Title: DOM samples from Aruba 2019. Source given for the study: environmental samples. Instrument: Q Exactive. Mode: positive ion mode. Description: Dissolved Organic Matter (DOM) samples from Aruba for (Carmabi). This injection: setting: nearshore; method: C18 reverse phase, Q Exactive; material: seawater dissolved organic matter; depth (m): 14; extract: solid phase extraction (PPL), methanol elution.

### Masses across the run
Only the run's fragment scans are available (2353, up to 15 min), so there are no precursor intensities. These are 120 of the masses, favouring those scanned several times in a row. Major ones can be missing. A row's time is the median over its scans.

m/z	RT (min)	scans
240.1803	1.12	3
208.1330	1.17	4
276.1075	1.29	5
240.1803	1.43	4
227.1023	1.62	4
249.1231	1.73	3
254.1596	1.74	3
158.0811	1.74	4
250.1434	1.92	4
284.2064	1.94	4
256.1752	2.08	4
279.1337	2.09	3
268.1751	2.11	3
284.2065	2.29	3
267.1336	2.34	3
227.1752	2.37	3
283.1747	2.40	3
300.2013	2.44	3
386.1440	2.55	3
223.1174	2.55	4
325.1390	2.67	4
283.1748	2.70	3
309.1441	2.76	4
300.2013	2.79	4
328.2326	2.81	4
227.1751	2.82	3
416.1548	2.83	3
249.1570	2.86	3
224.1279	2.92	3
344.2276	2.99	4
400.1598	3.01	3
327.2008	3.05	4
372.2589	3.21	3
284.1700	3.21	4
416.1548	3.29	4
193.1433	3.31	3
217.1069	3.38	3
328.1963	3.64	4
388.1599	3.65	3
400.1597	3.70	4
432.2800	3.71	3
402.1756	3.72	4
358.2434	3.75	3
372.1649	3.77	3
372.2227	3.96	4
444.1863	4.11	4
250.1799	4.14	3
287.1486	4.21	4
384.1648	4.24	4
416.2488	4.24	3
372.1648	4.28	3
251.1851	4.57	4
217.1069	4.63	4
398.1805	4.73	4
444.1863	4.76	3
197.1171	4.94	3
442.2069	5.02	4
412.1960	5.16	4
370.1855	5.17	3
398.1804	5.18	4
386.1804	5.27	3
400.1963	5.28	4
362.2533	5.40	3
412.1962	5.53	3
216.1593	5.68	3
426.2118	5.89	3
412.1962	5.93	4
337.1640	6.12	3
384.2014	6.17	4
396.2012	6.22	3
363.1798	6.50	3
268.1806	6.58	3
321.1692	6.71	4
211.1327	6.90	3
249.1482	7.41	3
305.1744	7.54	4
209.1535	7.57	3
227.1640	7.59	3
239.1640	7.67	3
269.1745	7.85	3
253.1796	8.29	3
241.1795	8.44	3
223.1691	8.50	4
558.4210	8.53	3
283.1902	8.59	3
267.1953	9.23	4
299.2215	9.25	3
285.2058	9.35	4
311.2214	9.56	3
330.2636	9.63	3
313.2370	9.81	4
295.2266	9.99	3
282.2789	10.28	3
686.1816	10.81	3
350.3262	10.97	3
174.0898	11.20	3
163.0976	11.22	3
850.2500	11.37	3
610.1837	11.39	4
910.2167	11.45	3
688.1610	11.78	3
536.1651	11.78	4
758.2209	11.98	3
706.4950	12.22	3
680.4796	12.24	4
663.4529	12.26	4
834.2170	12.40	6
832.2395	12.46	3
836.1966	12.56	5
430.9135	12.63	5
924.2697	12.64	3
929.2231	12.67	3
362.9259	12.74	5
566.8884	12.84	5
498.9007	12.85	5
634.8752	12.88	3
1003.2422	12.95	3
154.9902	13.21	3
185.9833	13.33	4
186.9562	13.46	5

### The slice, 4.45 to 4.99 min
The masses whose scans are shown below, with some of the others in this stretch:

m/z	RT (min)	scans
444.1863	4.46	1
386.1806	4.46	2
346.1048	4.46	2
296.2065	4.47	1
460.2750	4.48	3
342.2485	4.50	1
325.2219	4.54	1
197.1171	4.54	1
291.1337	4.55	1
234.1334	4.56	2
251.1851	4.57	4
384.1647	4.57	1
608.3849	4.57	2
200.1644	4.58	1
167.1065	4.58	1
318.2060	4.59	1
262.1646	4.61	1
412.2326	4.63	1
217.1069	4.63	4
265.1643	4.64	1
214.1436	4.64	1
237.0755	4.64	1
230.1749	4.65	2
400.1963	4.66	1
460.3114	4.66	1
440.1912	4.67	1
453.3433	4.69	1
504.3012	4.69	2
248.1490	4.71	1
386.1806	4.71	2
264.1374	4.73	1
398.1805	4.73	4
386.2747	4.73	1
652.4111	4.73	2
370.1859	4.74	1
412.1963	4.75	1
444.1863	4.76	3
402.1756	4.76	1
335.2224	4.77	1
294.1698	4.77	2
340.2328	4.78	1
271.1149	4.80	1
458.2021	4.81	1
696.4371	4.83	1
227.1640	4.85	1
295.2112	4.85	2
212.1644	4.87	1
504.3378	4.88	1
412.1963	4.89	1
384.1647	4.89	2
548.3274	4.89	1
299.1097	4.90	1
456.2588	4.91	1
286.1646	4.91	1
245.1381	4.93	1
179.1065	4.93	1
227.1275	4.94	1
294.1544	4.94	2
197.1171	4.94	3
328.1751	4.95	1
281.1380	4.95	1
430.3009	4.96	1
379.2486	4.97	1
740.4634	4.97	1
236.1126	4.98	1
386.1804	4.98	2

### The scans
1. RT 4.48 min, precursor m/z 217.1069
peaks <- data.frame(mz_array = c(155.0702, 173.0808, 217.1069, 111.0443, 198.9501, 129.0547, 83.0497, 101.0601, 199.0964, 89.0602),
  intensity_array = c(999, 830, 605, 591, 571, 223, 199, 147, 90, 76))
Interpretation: Ion formula probably C10H17O5+.
Fragment ions: 83.0497 C5H7O+; 89.0602 C4H9O2+; 101.0601 C5H9O2+; 111.0443 C6H7O2+; 129.0547 C6H9O3+ (C4H8O2 lost); 155.0702 C8H11O3+ (C2H6O2 lost); 173.0808 C8H13O4+ (C2H4O lost); 199.0964 C10H15O4+ (H2O lost); 217.1069 C10H17O5+ precursor

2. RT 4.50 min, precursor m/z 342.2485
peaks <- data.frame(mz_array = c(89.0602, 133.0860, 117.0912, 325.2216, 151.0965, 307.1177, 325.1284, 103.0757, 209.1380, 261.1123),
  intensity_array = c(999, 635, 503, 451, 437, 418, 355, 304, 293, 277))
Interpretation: Likely formula C15H32O7 ([M+NH4]+, ion C15H36NO7+). Class: Organooxygen compounds.
Fragment ions: 89.0602 C4H9O2+; 103.0757 C5H11O2+; 117.0912 C6H13O2+; 133.0860 C6H13O3+; 151.0965 C6H15O4+; 209.1380 C9H21O5+; 325.2216 C15H33O7+ (NH3 lost)

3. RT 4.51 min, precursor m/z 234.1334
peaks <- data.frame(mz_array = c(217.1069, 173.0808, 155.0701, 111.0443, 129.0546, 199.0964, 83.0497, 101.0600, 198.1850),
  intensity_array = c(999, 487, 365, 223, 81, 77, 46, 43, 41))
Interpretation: The ion is C10H20NO5+.
Fragment ions: 83.0497 C5H7O+; 101.0600 C5H9O2+; 111.0443 C6H7O2+; 129.0546 C6H9O3+; 155.0701 C8H11O3+; 173.0808 C8H13O4+ (C2H7NO lost); 199.0964 C10H15O4+ (H2O + NH3 lost); 217.1069 C10H17O5+ (NH3 lost)

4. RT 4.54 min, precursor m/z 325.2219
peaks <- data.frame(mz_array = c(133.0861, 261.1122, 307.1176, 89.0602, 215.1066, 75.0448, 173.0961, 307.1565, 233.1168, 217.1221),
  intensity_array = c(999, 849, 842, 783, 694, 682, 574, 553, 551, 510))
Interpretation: Appears at about the same time as scan 2, and together they fit one molecule, C15H32O7, as [M+NH4]+ there and [M+H]+ here. The ion is then C15H33O7+.
Fragment ions: 75.0448 C3H7O2+; 89.0602 C4H9O2+; 133.0861 C6H13O3+; 173.0961 C12H13O+

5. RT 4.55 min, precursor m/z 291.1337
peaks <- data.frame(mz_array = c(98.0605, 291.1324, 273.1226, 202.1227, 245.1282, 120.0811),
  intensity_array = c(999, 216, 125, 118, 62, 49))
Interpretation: Likely formula C15H18N2O4 ([M+H]+, ion C15H19N2O4+). Class: Carboxylic acids and derivatives.
Fragment ions: 98.0605 C5H8NO+; 120.0811 C8H10N+; 202.1227 C13H16NO+ (C2H3NO3 lost); 245.1282 C14H17N2O2+ (CH2O2 lost); 291.1324 C15H19N2O4+ precursor

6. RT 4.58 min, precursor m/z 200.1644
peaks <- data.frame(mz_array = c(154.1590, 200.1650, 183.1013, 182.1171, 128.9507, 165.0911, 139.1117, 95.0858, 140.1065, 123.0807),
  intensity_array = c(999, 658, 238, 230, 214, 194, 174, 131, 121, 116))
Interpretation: Likely formula C11H21NO2 ([M+H]+, ion C11H22NO2+). Class: Carboxylic acids and derivatives.
Fragment ions: 95.0858 C7H11+; 123.0807 C8H11O+; 139.1117 C9H15O+ (C2H7NO lost); 140.1065 C8H14NO+ (C3H8O lost); 154.1590 C10H20N+ (CH2O2 lost); 200.1650 C11H22NO2+ precursor

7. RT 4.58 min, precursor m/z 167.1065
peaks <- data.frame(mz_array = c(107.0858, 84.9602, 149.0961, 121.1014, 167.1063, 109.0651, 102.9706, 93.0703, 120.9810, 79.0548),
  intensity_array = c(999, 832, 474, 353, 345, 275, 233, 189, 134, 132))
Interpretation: The ion is C10H15O2+.
Fragment ions: 79.0548 C6H7+ (C4H8O2 lost); 93.0703 C7H9+ (C3H6O2 lost); 107.0858 C8H11+ (C2H4O2 lost); 109.0651 C7H9O+ (C3H6O lost); 121.1014 C9H13+ (CH2O2 lost); 149.0961 C10H13O+ (H2O lost); 167.1063 C10H15O2+ precursor

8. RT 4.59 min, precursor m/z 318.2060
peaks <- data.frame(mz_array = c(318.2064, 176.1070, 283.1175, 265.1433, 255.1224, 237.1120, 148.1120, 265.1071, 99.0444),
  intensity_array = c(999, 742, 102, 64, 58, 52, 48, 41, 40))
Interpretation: Ion formula probably C19H28NO3+.
Fragment ions: 99.0444 C5H7O2+; 148.1120 C10H14N+; 176.1070 C11H14NO+; 318.2064 C19H28NO3+ precursor

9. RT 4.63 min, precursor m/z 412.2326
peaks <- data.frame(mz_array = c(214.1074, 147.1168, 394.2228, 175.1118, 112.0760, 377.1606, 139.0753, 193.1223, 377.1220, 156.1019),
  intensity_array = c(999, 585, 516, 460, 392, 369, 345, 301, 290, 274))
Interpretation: Ion formula probably C21H34NO7+.
Fragment ions: 112.0760 C6H10NO+; 139.0753 C8H11O2+; 147.1168 C11H15+; 156.1019 C8H14NO2+; 175.1118 C12H15O+; 193.1223 C12H17O2+; 214.1074 C10H16NO4+; 394.2228 C21H32NO6+ (H2O lost)

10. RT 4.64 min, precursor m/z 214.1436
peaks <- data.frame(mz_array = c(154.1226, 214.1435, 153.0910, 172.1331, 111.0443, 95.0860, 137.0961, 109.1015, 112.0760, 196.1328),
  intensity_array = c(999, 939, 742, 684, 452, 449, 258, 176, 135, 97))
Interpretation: Likely formula C11H19NO3 ([M+H]+, ion C11H20NO3+).
Fragment ions: 95.0860 C7H11+; 109.1015 C8H13+; 111.0443 C6H7O2+; 112.0760 C6H10NO+; 137.0961 C9H13O+ (C2H7NO2 lost); 153.0910 C9H13O2+ (C2H7NO lost); 154.1226 C9H16NO+ (C2H4O2 lost); 172.1331 C9H18NO2+ (C2H2O lost); 196.1328 C11H18NO2+ (H2O lost); 214.1435 C11H20NO3+ precursor

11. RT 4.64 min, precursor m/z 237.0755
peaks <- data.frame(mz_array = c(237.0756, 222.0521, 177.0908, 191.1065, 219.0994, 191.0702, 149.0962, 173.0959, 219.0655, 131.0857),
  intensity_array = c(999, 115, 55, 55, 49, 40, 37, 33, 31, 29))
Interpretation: Likely formula C12H12O5 ([M+H]+, ion C12H13O5+).
Fragment ions: 131.0857 C10H11+; 149.0962 C10H13O+ (C2O4 lost); 191.0702 C11H11O3+ (CH2O2 lost); 219.0655 C12H11O4+ (H2O lost); 222.0521 C11H10O5+•; 237.0756 C12H13O5+ precursor

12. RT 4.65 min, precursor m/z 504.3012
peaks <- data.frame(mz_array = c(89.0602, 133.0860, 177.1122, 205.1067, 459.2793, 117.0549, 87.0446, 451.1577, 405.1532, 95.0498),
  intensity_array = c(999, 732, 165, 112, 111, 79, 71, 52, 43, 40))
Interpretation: Likely formula C21H42O12 ([M+NH4]+, ion C21H46NO12+). Class: Carboxylic acids and derivatives.
Structure candidates for C21H42O12 [M+NH4]+, most likely first: O=C(O)CCOCCOCCOCCOCCOCCOCCOCCOCCOCCO 0.14; COC(=O)COCCOCCOCCOCCOCCOCCOCCOCCOCCO 0.07; something else 0.79
Fragment ions: 87.0446 C4H7O2+; 89.0602 C4H9O2+; 95.0498 C6H7O+; 117.0549 C5H9O3+; 133.0860 C6H13O3+; 177.1122 C8H17O4+; 205.1067 C9H17O5+; 459.2793 C20H43O11+ (CH3NO lost)

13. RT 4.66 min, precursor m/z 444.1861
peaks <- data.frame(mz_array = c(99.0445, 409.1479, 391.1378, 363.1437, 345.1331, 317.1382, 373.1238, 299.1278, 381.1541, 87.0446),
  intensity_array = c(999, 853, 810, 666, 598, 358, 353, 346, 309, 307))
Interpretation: Likely formula C20H26O10 ([M+NH4]+, ion C20H30NO10+).
Fragment ions: 87.0446 C4H7O2+; 99.0445 C5H7O2+; 299.1278 C18H19O4+; 317.1382 C18H21O5+; 345.1331 C19H21O6+; 363.1437 C19H23O7+; 381.1541 C19H25O8+ (CH5NO2 lost)

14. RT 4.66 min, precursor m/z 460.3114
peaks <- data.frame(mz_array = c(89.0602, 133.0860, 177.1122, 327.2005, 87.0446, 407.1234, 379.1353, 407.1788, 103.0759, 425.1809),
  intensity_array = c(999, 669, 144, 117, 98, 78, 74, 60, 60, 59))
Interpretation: Likely formula C20H42O10 ([M+NH4]+, ion C20H46NO10+). Class: Organooxygen compounds.
Fragment ions: 87.0446 C4H7O2+; 89.0602 C4H9O2+; 103.0759 C5H11O2+; 133.0860 C6H13O3+; 177.1122 C8H17O4+

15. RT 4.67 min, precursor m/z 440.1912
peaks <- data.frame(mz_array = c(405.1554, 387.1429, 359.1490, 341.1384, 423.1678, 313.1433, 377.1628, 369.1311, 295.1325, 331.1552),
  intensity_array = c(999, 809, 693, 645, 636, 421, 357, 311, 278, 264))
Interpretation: The ion is C21H30NO9+.
Fragment ions: 295.1325 C19H19O3+; 313.1433 C19H21O4+; 331.1552 C19H23O5+; 341.1384 C20H21O5+; 359.1490 C20H23O6+; 405.1554 C21H25O8+ (H2O + NH3 lost)

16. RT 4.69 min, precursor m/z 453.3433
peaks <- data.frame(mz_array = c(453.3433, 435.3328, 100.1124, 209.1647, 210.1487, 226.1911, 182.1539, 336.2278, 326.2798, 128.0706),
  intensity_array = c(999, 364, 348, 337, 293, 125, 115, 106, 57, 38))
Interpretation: The ion is C24H45N4O4+. Class: Lactams.
Fragment ions: 100.1124 C6H14N+; 128.0706 C6H10NO2+; 182.1539 C11H20NO+; 209.1647 C12H21N2O+; 210.1487 C12H20NO2+; 226.1911 C12H24N3O+; 326.2798 C18H36N3O2+; 336.2278 C18H30N3O3+; 435.3328 C24H43N4O3+ (H2O lost); 453.3433 C24H45N4O4+ precursor

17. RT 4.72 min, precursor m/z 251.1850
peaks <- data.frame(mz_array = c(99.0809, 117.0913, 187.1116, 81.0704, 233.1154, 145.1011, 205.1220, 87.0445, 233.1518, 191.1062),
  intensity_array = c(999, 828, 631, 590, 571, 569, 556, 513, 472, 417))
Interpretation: Ion formula probably C12H27O5+.

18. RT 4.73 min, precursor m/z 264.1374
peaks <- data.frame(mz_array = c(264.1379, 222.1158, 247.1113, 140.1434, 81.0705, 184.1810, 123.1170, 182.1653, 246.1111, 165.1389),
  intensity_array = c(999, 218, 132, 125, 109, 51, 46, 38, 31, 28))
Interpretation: Precursor loses NH3 to 247.1113, SO3 to 184.1810. Ranked ion formulas (unconfirmed): C10H22N3O3S+, score 0.71. If right, neutral C10H21N3O3S, [M+H]+. If C10H22N3O3S+: fragment formulas: 247.1113 C10H19N2O3S+, 222.1158 C9H20NO3S+, 184.1810 C10H22N3+, 182.1653 C10H20N3+, 165.1389 C10H17N2+, 140.1434 C9H18N+, 123.1170 C9H15+, 81.0705 C6H9+.

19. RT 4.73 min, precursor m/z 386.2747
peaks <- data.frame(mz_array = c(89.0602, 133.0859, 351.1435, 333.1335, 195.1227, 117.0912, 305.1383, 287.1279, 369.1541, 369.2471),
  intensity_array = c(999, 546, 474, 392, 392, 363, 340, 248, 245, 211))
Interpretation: Likely formula C17H36O8 ([M+NH4]+, ion C17H40NO8+).

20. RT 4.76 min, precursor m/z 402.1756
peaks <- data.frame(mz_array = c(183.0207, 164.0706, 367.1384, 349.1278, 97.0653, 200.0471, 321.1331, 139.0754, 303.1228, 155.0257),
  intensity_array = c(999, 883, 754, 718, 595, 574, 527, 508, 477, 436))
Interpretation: Ion formula probably C18H28NO9+.
Fragment ions: 97.0653 C6H9O+; 139.0754 C8H11O2+; 164.0706 C9H10NO2+; 200.0471 C12H8O3+•; 303.1228 C17H19O5+; 321.1331 C17H21O6+; 349.1278 C18H21O7+ (2 H2O + NH3 lost); 367.1384 C18H23O8+ (H2O + NH3 lost)

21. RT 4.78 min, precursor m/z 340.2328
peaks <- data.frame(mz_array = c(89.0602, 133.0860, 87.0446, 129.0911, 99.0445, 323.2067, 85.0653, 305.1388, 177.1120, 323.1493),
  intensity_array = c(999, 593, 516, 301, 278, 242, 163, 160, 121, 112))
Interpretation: Tentatively C=CCOCCOCCOCCOCCOCCOCCO or a related isomer (C15H30O7, [M+NH4]+).
Structure candidates for C15H30O7 [M+NH4]+, most likely first: C=CCOCCOCCOCCOCCOCCOCCO 0.43; C=C(C)OCCOCCOCCOCCOCCOCCO 0.04; something else 0.53
Fragment ions: 85.0653 C5H9O+; 87.0446 C4H7O2+; 89.0602 C4H9O2+; 99.0445 C5H7O2+; 129.0911 C7H13O2+; 133.0860 C6H13O3+; 177.1120 C8H17O4+; 323.2067 C15H31O7+ (NH3 lost)

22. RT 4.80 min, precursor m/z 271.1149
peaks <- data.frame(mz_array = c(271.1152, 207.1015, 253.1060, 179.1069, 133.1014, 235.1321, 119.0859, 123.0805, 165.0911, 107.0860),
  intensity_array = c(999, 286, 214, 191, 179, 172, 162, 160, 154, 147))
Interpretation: Likely formula C11H20O6 ([M+Na]+, ion C11H20NaO6+). This ion alone may not settle the call.
Fragment ions: 107.0860 C8H11+; 119.0859 C9H11+; 123.0805 C8H11O+; 133.1014 C10H13+; 165.0911 C10H13O2+; 179.1069 C11H15O2+; 253.1060 C11H18NaO5+ (H2O lost); 271.1152 C11H20NaO6+ precursor

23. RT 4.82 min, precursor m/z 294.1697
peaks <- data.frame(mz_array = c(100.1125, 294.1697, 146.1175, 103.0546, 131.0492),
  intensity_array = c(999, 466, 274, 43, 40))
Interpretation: The ion is C16H24NO4+. Class: Carboxylic acids and derivatives.
Fragment ions: 100.1125 C6H14N+; 103.0546 C8H7+; 131.0492 C9H7O+; 146.1175 C7H16NO2+; 294.1697 C16H24NO4+ precursor

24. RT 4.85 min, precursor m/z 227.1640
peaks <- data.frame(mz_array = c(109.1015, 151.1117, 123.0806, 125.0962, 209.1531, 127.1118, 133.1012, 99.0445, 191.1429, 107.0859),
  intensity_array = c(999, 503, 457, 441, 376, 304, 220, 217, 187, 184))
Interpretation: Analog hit: 7-methylidene-10-oxo-4-propan-2-ylundec-5-enoic acid | C=C(C=CC(CCC(=O)O)C(C)C)CCC(C)=O | [M+H]+ | delta -26.0157 | -C2H2. That gives C13H22O3 ([M+H]+). The formula is firmer than the structure.
Fragment ions: 99.0445 C5H7O2+; 107.0859 C8H11+; 109.1015 C8H13+; 123.0806 C8H11O+; 127.1118 C8H15O+; 133.1012 C10H13+; 151.1117 C10H15O+ (C3H8O2 lost); 191.1429 C13H19O+ (2 H2O lost); 209.1531 C13H21O2+ (H2O lost)

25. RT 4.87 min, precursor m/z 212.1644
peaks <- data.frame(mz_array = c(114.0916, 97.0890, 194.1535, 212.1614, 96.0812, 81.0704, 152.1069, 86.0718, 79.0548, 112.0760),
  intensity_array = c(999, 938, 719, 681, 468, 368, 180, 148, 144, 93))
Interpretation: The ion is C12H22NO2+.
Fragment ions: 79.0548 C6H7+; 81.0704 C6H9+; 96.0812 C6H10N+; 112.0760 C6H10NO+; 114.0916 C6H12NO+ (C6H10O lost); 152.1069 C9H14NO+ (C3H8O lost); 194.1535 C12H20NO+ (H2O lost)

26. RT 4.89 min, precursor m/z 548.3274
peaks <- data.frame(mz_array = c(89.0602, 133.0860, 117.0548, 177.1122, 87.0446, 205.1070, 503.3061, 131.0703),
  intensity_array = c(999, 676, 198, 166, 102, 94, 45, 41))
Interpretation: Likely formula C23H46O13 ([M+NH4]+, ion C23H50NO13+). Class: Carboxylic acids and derivatives.
Structure candidates for C23H46O13 [M+NH4]+, most likely first: O=C(O)CCOCCOCCOCCOCCOCCOCCOCCOCCOCCOCCO 0.20; COC(=O)COCCOCCOCCOCCOCCOCCOCCOCCOCCOCCO 0.12; O=COCCOCCOCCOCCOCCOCCOCCOCCOCCOCCOCCO (in silico) 0.11; something else 0.57
Fragment ions: 87.0446 C4H7O2+; 89.0602 C4H9O2+; 117.0548 C5H9O3+; 131.0703 C6H11O3+; 133.0860 C6H13O3+; 177.1122 C8H17O4+; 205.1070 C9H17O5+; 503.3061 C22H47O12+ (CH3NO lost)

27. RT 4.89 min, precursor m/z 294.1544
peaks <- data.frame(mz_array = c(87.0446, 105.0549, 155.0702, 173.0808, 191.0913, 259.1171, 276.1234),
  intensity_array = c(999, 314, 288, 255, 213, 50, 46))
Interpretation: Tentatively 3R-[3R-(3R-Hydroxybutyryloxy)-butyryloxy)buteric acid, CC(O)CC(=O)OC(C)CC(=O)OC(C)CC(=O)O (C12H20O7, [M+NH4]+). Class: Carboxylic acids and derivatives.
Structure candidates for C12H20O7 [M+NH4]+, most likely first: 3R-[3R-(3R-Hydroxybutyryloxy)-butyryloxy)buteric acid, CC(O)CC(=O)OC(C)CC(=O)OC(C)CC(=O)O 0.70; something else 0.30
Fragment ions: 87.0446 C4H7O2+; 105.0549 C4H9O3+; 155.0702 C8H11O3+; 173.0808 C8H13O4+; 191.0913 C8H15O5+; 259.1171 C12H19O6+ (H2O + NH3 lost)

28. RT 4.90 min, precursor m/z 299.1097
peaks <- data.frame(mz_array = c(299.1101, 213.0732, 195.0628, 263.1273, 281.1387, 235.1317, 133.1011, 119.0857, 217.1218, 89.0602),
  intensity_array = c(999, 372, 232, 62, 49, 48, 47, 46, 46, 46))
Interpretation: Elutes with scan 27, and the two masses fit one molecule, C12H20O7, as [M+NH4]+ there and [M+Na]+ here. That would make the ion C12H20NaO7+.
Structure candidates for C12H20O7 [M+Na]+, most likely first: 3R-[3R-(3R-Hydroxybutyryloxy)-butyryloxy)buteric acid, CC(O)CC(=O)OC(C)CC(=O)OC(C)CC(=O)O 0.49; something else 0.51
Fragment ions: 89.0602 C4H9O2+; 119.0857 C9H11+; 133.1011 C10H13+; 195.0628 C8H12NaO4+; 213.0732 C8H14NaO5+ (C4H6O2 lost); 299.1101 C12H20NaO7+ precursor

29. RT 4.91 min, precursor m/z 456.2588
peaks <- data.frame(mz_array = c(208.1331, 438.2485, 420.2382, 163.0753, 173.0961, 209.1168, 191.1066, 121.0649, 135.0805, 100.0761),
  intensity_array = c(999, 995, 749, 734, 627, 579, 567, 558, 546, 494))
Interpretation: The ion is C23H38NO8+.
Fragment ions: 100.0761 C5H10NO+; 121.0649 C8H9O+; 135.0805 C9H11O+; 163.0753 C10H11O2+; 173.0961 C12H13O+; 191.1066 C12H15O2+; 208.1331 C12H18NO2+; 209.1168 C12H17O3+; 420.2382 C23H34NO6+ (2 H2O lost); 438.2485 C23H36NO7+ (H2O lost)

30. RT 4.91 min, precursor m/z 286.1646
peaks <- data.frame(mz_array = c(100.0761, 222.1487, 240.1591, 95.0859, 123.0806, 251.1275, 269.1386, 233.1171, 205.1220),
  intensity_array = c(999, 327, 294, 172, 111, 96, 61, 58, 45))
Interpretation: Likely formula C14H23NO5 ([M+H]+, ion C14H24NO5+). Class: Carboxylic acids and derivatives.
Fragment ions: 95.0859 C7H11+; 100.0761 C5H10NO+; 123.0806 C8H11O+; 205.1220 C13H17O2+; 222.1487 C13H20NO2+ (CH2O2 + H2O lost); 233.1171 C14H17O3+ (2 H2O + NH3 lost); 240.1591 C13H22NO3+ (CH2O2 lost); 251.1275 C14H19O4+ (H2O + NH3 lost); 269.1386 C14H21O5+ (NH3 lost)

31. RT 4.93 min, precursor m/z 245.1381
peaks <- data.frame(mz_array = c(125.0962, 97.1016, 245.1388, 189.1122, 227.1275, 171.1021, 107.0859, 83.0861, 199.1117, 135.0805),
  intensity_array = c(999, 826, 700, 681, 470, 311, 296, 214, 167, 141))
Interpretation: The ion is C12H21O5+.
Fragment ions: 83.0861 C6H11+; 97.1016 C7H13+; 107.0859 C8H11+; 125.0962 C8H13O+; 135.0805 C9H11O+; 171.1021 C9H15O3+ (C3H6O2 lost); 189.1122 C9H17O4+ (C3H4O lost); 227.1275 C12H19O4+ (H2O lost); 245.1388 C12H21O5+ precursor

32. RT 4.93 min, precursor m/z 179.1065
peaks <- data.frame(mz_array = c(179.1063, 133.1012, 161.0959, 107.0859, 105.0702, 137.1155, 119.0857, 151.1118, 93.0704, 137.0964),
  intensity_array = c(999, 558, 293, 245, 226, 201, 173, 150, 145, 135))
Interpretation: The ion is C11H15O2+.
Fragment ions: 93.0704 C7H9+ (C4H6O2 lost); 105.0702 C8H9+ (C3H6O2 lost); 107.0859 C8H11+ (C3H4O2 lost); 119.0857 C9H11+ (C2H4O2 lost); 133.1012 C10H13+ (CH2O2 lost); 137.0964 C9H13O+ (C2H2O lost); 151.1118 C10H15O+ (CO lost); 161.0959 C11H13O+ (H2O lost); 179.1063 C11H15O2+ precursor

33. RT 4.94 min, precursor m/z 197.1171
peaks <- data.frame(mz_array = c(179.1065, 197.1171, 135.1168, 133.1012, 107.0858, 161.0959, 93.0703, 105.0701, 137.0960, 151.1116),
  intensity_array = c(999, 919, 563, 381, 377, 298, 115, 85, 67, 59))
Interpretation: [M+H]+, C11H16O3, CC1(C)CC(O)CC2(C)OC(=O)C=C12, Loliolide [level 2]. Belongs to Benzofurans.
Fragment ions: 93.0703 C7H9+; 105.0701 C8H9+ (C3H8O3 lost); 107.0858 C8H11+ (C3H6O3 lost); 133.1012 C10H13+ (CH2O2 + H2O lost); 135.1168 C10H15+ (CH2O3 lost); 137.0960 C9H13O+ (C2H4O2 lost); 151.1116 C10H15O+ (CH2O2 lost); 161.0959 C11H13O+ (2 H2O lost); 179.1065 C11H15O2+ (H2O lost); 197.1171 C11H17O3+ precursor

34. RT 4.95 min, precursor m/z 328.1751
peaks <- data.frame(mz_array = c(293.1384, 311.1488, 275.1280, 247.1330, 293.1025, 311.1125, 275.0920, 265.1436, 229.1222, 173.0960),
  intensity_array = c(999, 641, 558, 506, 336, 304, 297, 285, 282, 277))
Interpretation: Likely formula C16H22O6 ([M+NH4]+, ion C16H26NO6+).
Fragment ions: 173.0960 C12H13O+; 229.1222 C15H17O2+; 247.1330 C15H19O3+; 265.1436 C15H21O4+ (CH5NO2 lost); 275.1280 C16H19O4+ (2 H2O + NH3 lost); 293.1384 C16H21O5+ (H2O + NH3 lost); 311.1488 C16H23O6+ (NH3 lost)

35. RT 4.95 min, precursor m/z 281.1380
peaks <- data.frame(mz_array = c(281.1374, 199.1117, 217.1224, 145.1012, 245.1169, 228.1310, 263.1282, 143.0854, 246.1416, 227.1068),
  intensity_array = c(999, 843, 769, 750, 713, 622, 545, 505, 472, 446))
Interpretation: Likely formula C15H20O5 ([M+H]+, ion C15H21O5+).
Fragment ions: 143.0854 C11H11+; 145.1012 C11H13+; 199.1117 C14H15O+; 217.1224 C14H17O2+ (CH2O2 + H2O lost); 227.1068 C15H15O2+ (3 H2O lost); 245.1169 C15H17O3+ (2 H2O lost); 263.1282 C15H19O4+ (H2O lost); 281.1374 C15H21O5+ precursor

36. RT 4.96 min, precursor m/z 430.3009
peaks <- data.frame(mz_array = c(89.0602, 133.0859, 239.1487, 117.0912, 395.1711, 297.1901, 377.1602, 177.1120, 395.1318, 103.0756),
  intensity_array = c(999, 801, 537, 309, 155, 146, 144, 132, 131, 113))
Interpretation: Likely formula C19H40O9 ([M+NH4]+, ion C19H44NO9+). Class: Organooxygen compounds.
Fragment ions: 89.0602 C4H9O2+; 103.0756 C5H11O2+; 117.0912 C6H13O2+; 133.0859 C6H13O3+; 177.1120 C8H17O4+; 239.1487 C10H23O6+

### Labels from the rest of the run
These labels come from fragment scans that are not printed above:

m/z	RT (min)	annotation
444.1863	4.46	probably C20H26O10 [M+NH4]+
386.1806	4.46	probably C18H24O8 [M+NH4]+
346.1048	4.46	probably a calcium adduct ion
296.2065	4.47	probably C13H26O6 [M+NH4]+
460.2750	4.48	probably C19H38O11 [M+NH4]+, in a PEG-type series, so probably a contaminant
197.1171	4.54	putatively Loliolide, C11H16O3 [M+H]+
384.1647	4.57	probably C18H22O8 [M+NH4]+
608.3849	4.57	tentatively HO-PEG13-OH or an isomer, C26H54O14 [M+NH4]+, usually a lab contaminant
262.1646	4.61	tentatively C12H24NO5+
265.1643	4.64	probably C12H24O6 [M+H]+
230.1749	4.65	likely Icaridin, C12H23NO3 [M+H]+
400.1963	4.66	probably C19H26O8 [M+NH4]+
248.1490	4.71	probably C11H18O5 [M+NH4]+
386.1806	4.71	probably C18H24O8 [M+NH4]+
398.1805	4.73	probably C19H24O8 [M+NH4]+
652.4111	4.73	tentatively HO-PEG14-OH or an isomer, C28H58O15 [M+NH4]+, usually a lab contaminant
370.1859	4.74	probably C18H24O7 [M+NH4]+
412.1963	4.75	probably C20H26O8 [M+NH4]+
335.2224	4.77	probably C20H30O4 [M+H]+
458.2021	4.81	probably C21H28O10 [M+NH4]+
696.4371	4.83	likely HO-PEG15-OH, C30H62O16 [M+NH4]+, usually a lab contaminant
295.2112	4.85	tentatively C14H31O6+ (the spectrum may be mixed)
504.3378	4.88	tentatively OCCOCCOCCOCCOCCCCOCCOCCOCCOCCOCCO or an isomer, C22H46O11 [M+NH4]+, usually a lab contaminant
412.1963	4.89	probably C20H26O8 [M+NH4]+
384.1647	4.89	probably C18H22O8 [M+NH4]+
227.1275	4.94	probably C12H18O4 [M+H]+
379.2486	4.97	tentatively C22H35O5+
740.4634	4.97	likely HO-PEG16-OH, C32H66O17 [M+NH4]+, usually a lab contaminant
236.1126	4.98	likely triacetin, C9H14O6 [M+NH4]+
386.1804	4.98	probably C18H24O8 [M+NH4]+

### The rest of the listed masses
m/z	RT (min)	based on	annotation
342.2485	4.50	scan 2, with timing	probably [M+NH4]+ of the molecule that gives 325.2219 (C15H32O7)
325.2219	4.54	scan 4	probably C15H32O7 [M+H]+
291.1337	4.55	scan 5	probably C15H18N2O4 [M+H]+
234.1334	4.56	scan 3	C10H20NO5+
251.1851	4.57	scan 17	tentatively C12H27O5+
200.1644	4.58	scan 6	probably C11H21NO2 [M+H]+
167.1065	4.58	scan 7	C10H15O2+
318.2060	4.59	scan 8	tentatively C19H28NO3+
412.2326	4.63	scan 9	tentatively C21H34NO7+
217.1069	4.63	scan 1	tentatively C10H17O5+
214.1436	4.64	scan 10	probably C11H19NO3 [M+H]+
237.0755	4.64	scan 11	probably C12H12O5 [M+H]+
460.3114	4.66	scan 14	probably C20H42O10 [M+NH4]+
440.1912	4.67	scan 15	C21H30NO9+
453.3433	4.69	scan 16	C24H45N4O4+
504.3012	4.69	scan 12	probably C21H42O12 [M+NH4]+, in a PEG-type series, so probably a contaminant
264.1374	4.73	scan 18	not assigned
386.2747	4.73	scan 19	probably C17H36O8 [M+NH4]+
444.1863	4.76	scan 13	probably C20H26O10 [M+NH4]+
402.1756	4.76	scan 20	tentatively C18H28NO9+
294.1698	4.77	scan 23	C16H24NO4+
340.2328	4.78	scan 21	tentatively C=CCOCCOCCOCCOCCOCCOCCO or an isomer, C15H30O7 [M+NH4]+, usually a lab contaminant
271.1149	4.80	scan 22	probably C11H20O6 [M+Na]+
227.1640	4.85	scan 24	probably C13H22O3 [M+H]+
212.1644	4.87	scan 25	C12H22NO2+
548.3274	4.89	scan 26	probably C23H46O13 [M+NH4]+, in a PEG-type series, so probably a contaminant
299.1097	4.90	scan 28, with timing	probably [M+Na]+ of the molecule that gives 294.1544 (C12H20O7)
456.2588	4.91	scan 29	C23H38NO8+
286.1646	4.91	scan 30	probably C14H23NO5 [M+H]+
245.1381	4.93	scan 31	C12H21O5+
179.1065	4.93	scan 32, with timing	probably [M+H-H2O]+ of the molecule that gives 197.1171 (putatively Loliolide)
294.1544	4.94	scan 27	tentatively 3R-[3R-(3R-Hydroxybutyryloxy)-butyryloxy)buteric acid, C12H20O7 [M+NH4]+
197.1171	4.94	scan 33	putatively Loliolide, C11H16O3 [M+H]+
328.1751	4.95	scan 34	probably C16H22O6 [M+NH4]+
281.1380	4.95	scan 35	probably C15H20O5 [M+H]+
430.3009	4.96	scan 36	probably C19H40O9 [M+NH4]+

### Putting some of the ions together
- At 4.54 min, 2 masses probably come from one molecule, C15H32O7: 325.2219 [M+H]+ and 342.2485 [M+NH4]+.
- At 4.94 min, 2 masses probably come from one molecule, tentatively 3R-[3R-(3R-Hydroxybutyryloxy)-butyryloxy)buteric acid (C12H20O7): 294.1544 [M+NH4]+ and 299.1097 [M+Na]+.
- At 4.94 min, 2 masses probably come from one molecule, putatively Loliolide (C11H16O3): 197.1171 [M+H]+ and 179.1065 [M+H-H2O]+.